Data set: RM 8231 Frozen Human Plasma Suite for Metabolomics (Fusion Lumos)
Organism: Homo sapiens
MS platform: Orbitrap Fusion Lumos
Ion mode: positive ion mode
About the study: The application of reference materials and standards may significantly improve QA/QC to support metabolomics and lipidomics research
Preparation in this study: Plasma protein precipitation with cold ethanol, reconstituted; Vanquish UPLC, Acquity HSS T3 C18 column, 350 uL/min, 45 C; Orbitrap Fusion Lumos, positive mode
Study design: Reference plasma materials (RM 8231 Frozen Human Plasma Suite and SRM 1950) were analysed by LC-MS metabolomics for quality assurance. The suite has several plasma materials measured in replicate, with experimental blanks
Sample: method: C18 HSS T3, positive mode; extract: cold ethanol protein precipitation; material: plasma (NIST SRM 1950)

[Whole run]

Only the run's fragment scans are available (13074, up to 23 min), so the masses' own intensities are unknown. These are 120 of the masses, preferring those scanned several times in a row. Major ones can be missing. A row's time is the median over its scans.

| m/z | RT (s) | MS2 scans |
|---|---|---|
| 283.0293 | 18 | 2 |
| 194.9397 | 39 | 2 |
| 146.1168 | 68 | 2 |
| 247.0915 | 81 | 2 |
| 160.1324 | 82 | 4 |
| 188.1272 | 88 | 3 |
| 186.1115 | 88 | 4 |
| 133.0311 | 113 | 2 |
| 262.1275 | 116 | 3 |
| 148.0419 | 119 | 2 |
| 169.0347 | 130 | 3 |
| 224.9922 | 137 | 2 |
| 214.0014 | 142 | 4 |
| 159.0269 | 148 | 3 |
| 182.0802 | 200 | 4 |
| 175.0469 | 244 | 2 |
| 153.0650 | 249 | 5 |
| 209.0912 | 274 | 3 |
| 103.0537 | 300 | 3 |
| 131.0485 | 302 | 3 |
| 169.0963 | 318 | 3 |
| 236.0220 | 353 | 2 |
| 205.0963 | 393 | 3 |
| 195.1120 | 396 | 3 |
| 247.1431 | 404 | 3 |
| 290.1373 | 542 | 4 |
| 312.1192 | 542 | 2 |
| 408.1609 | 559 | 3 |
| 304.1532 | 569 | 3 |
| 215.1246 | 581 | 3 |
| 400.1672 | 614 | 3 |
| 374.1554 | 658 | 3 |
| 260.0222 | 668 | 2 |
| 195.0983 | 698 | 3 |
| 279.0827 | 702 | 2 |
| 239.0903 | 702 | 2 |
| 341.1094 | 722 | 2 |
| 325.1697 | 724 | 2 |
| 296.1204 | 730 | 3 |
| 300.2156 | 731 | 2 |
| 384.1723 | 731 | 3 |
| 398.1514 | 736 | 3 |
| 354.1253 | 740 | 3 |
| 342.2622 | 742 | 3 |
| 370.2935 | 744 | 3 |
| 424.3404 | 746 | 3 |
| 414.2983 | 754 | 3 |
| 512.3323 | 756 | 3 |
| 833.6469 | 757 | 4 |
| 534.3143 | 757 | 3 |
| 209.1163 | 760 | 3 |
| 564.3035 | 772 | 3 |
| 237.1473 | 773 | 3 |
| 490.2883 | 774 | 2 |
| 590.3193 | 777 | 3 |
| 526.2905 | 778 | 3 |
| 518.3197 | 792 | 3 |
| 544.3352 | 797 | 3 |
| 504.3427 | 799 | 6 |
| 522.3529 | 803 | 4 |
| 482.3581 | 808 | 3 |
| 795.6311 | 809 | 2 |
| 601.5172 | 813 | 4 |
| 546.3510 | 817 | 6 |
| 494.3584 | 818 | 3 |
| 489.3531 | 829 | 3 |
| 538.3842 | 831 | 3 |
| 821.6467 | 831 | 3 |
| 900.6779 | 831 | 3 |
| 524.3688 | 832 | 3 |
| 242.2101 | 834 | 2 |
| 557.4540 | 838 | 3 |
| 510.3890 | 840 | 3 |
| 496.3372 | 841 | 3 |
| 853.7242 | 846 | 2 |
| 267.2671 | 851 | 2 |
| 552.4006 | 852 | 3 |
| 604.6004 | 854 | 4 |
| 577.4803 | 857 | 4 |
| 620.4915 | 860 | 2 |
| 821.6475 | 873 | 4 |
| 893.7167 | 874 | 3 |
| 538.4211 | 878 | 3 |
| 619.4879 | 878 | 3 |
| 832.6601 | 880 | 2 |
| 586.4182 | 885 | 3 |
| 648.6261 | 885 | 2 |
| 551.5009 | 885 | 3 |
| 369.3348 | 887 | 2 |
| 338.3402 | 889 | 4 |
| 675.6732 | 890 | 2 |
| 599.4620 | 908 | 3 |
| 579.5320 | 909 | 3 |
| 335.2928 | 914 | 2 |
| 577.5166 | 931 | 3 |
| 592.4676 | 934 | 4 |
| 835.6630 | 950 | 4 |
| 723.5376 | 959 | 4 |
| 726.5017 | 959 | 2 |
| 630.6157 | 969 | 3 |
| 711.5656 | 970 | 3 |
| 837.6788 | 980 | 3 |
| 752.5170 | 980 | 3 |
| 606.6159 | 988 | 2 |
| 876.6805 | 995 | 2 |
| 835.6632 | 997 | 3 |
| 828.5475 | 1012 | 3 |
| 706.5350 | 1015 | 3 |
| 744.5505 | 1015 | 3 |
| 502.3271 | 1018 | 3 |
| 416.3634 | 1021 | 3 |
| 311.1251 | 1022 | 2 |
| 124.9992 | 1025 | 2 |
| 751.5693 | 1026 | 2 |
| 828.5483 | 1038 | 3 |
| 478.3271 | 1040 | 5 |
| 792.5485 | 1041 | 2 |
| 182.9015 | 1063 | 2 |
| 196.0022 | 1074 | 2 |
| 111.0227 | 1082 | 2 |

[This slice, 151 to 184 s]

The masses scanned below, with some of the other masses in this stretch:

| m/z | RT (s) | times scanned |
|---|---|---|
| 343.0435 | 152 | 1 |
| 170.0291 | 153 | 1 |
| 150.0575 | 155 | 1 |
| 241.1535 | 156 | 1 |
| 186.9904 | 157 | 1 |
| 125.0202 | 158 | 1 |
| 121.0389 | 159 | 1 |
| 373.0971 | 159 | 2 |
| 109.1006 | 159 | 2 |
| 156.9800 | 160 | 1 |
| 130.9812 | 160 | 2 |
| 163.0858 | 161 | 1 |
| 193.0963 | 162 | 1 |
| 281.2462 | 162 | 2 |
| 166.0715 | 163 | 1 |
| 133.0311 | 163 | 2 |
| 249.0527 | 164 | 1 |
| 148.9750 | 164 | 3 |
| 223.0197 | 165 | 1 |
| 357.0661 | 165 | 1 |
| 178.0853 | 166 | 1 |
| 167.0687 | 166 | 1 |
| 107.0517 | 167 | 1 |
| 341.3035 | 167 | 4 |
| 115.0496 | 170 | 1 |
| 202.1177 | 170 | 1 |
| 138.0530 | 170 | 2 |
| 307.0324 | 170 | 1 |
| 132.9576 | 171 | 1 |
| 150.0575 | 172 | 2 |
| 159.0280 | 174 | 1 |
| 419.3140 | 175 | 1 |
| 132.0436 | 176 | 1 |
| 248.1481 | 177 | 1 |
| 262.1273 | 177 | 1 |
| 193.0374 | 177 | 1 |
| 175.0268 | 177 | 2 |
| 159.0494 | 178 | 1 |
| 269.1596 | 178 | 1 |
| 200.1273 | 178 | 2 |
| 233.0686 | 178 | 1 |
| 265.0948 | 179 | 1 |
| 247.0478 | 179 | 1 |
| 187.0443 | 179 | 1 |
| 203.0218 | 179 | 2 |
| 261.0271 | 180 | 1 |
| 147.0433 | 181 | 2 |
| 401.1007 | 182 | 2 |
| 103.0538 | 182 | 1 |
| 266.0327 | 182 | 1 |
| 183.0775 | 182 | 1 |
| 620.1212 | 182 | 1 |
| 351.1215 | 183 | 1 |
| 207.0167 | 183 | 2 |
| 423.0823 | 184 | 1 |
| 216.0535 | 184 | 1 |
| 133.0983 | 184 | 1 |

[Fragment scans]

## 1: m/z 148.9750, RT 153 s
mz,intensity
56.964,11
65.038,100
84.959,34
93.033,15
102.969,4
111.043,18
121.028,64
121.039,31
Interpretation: Losses from the precursor: CH2O2 + H2O to 84.959.

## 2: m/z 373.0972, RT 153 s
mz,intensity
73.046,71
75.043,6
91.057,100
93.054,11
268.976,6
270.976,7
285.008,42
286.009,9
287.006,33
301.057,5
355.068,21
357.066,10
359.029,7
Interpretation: Likely siloxane background ion. (p = 0.95)

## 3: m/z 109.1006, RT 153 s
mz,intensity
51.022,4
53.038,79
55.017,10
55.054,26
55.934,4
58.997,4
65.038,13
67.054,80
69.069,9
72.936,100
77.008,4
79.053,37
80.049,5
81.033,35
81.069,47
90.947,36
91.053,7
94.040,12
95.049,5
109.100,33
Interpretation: Ion formula C8H13+; adduct and structure open. Possibly formed in the source. (p = 0.99).
Peak assignments:
- 51.022 = C4H3+
- 53.038 = C4H5+
- 55.054 = C4H7+
- 65.038 = C5H5+
- 67.054 = C5H7+
- 69.069 = C5H9+
- 79.053 = C6H7+
- 81.069 = C6H9+
- 109.100 = C8H13+ precursor

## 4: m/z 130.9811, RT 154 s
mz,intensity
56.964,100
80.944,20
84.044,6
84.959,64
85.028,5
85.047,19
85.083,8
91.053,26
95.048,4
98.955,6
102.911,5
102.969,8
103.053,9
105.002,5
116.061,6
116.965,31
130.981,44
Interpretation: Not annotated.

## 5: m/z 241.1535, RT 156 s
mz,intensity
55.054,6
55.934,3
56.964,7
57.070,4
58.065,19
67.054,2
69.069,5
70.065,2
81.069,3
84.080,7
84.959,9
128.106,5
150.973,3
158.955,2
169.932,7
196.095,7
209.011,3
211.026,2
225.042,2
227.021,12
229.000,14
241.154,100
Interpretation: Tentatively Ethamivan, CCN(CC)C(=O)c1ccc(O)c(OC)c1 (C12H17NO3, [M+NH4]+).

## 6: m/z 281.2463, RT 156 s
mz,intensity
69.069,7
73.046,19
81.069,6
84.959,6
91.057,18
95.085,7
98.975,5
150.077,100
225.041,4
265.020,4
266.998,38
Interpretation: Best ion formula, uncertain: C18H33O2+. Some main peaks are unassigned, so the spectrum may be mixed.

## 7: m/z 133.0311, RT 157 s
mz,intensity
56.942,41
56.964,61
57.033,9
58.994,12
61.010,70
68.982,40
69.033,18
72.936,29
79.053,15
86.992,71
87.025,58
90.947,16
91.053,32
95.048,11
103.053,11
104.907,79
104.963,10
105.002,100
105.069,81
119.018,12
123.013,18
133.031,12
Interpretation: Ion formula C5H9O2S+; adduct and structure open. This ion alone may not settle the call. Some main peaks are unassigned, so the spectrum may be mixed.

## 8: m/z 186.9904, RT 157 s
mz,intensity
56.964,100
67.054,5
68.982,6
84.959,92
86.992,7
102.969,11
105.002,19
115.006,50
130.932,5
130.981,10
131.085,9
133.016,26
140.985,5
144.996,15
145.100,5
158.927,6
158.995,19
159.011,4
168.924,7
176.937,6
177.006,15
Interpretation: Likely metal adduct ion. (p = 0.54)

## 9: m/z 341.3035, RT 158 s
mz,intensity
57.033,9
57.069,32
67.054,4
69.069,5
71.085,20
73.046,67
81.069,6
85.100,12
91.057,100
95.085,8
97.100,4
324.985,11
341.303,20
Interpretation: Ion formula C21H41O3+; adduct and structure open. This scan alone may not settle the call. Some main peaks are unassigned, so the spectrum may be mixed.

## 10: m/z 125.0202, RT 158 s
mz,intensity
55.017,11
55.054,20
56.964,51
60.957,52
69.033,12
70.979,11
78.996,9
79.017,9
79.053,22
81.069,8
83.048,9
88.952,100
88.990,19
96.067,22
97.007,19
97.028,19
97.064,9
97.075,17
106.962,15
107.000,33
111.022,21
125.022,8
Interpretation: Best ion formula, uncertain: C4H6NaO3+. Some main peaks are unassigned, so the spectrum may be mixed.

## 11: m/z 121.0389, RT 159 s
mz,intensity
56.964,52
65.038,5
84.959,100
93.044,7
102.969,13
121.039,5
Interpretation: Best ion formula, uncertain: C6H5N2O+. Some main peaks are unassigned, so the spectrum may be mixed.

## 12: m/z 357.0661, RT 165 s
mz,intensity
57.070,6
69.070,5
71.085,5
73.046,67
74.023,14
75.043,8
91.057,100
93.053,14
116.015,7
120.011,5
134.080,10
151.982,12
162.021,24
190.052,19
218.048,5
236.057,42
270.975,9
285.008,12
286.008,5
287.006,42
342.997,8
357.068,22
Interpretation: Small ions: 134.080 C5H12NO3+, 75.043 C3H7O2+, 74.023 C2H4NO2+, 71.085 C5H11+, 69.070 C5H9+, 57.070 C4H9+.

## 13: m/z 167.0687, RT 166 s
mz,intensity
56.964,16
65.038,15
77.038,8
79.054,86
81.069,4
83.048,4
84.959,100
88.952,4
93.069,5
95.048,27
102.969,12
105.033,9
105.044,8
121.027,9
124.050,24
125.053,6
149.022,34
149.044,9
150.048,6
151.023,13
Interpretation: Best ion formula, uncertain: C9H11O3+.

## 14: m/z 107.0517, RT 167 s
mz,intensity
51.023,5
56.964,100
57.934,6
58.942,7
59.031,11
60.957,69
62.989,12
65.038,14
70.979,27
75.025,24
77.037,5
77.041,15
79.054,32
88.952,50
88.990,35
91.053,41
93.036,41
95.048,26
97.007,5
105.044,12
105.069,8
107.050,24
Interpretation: Best ion formula, uncertain: C4H11OS+. The call may need more than this one scan. Some main peaks are unassigned, so the spectrum may be mixed.

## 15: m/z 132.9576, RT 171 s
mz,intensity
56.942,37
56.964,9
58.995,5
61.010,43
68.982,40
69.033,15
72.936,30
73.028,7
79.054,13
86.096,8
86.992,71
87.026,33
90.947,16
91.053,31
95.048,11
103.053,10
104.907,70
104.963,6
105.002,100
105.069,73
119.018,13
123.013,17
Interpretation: Losses from the precursor: C2H2O to 90.947, C2H4O2 to 72.936.

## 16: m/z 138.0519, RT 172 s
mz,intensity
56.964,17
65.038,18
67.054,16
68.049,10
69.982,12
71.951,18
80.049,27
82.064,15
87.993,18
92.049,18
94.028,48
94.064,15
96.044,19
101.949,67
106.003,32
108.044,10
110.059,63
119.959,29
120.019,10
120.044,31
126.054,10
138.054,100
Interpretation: Small ions: 96.044 C5H6NO+, 94.028 C5H4NO+, 82.064 C5H8N+, 68.049 C4H6N+, 67.054 C5H7+.

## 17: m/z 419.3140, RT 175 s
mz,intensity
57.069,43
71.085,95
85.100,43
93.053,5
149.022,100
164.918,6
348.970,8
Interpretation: Candidate ion formulas, none certain: C26H43O4+ 0.88. The first would be C26H42O4 as [M+H]+. Assuming C26H43O4+: assigned product ions: 149.022 C8H5O3+, 85.100 C6H13+, 71.085 C5H11+, 57.069 C4H9+.

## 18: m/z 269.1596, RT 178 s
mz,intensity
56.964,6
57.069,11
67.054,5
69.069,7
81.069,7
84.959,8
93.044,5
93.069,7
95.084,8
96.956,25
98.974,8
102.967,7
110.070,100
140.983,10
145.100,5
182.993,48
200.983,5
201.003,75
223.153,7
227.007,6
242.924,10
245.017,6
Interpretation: Best ion formula, uncertain: C12H21N4O3+.

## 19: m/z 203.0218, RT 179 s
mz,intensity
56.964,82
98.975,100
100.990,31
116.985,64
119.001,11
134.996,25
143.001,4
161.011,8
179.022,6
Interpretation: Reads as calcium adduct ion (CaC6H11O5+). (p = 0.87)

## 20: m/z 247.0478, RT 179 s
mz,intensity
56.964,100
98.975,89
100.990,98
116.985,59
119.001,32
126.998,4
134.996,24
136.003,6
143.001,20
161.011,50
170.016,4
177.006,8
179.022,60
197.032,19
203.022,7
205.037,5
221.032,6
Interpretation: Reads as calcium adduct ion (CaC8H15O6+). (p = 0.95)

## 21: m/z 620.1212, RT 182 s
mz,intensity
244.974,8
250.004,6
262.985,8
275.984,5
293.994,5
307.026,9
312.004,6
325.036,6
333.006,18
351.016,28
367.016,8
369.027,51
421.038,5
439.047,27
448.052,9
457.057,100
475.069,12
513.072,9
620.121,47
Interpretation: Candidate ion formulas, none certain: C19H30N3O18S+ 0.26.

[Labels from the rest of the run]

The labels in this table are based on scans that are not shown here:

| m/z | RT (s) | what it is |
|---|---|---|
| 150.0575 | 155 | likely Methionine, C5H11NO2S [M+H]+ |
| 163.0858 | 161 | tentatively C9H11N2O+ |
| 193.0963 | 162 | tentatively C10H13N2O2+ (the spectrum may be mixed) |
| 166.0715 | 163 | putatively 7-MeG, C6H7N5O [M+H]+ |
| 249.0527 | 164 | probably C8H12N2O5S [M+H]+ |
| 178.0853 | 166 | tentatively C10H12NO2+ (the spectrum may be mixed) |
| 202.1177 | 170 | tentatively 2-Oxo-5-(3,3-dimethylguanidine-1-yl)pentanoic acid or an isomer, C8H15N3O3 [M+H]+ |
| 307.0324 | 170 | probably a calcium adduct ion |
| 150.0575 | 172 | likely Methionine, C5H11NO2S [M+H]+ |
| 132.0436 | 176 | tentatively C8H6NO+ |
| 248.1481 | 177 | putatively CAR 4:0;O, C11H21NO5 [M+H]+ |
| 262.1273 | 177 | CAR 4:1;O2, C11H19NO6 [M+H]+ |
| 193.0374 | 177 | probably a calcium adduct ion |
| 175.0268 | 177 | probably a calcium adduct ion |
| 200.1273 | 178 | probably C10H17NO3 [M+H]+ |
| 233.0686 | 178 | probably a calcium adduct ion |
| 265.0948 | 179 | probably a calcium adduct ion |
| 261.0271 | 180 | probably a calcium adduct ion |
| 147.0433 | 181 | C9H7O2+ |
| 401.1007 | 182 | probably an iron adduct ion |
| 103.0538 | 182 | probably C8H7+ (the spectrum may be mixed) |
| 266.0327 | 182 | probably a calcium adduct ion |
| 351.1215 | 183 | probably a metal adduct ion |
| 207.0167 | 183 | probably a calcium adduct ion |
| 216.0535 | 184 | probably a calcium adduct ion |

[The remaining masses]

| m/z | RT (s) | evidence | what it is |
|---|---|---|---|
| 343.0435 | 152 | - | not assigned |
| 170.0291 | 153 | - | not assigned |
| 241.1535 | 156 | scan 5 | tentatively Ethamivan, C12H17NO3 [M+NH4]+ |
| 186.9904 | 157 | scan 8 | probably a metal adduct ion |
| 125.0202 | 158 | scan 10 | tentatively C4H6NaO3+ (the spectrum may be mixed) |
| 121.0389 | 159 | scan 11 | tentatively C6H5N2O+ (the spectrum may be mixed) |
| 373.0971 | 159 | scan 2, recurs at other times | probably a siloxane background ion (perhaps background, or a peak's tail) |
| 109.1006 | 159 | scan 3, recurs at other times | C8H13+ (perhaps background, or a peak's tail) |
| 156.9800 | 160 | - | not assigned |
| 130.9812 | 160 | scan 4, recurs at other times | not assigned (perhaps background, or a peak's tail) |
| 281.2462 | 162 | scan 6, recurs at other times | tentatively C18H33O2+ (the spectrum may be mixed) (perhaps background, or a peak's tail) |
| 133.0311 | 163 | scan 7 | probably C5H9O2S+ (the spectrum may be mixed) |
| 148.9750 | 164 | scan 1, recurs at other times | not assigned (perhaps background, or a peak's tail) |
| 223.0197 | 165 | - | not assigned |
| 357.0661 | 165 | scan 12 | not assigned |
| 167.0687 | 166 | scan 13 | tentatively C9H11O3+ |
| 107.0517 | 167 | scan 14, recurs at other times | tentatively C4H11OS+ (the spectrum may be mixed) (perhaps background, or a peak's tail) |
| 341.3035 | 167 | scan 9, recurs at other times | probably C21H41O3+ (the spectrum may be mixed) (perhaps background, or a peak's tail) |
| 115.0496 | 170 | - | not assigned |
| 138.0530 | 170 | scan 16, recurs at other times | not assigned (perhaps background, or a peak's tail) |
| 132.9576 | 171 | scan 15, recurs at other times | not assigned (perhaps background, or a peak's tail) |
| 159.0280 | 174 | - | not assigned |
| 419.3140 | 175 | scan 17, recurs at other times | not assigned (perhaps background, or a peak's tail) |
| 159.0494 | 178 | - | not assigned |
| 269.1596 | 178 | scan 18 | tentatively C12H21N4O3+ |
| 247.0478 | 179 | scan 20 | probably a calcium adduct ion |
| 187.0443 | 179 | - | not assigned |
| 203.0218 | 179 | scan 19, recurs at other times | probably a calcium adduct ion (perhaps background, or a peak's tail) |
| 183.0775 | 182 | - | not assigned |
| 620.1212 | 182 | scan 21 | not assigned |
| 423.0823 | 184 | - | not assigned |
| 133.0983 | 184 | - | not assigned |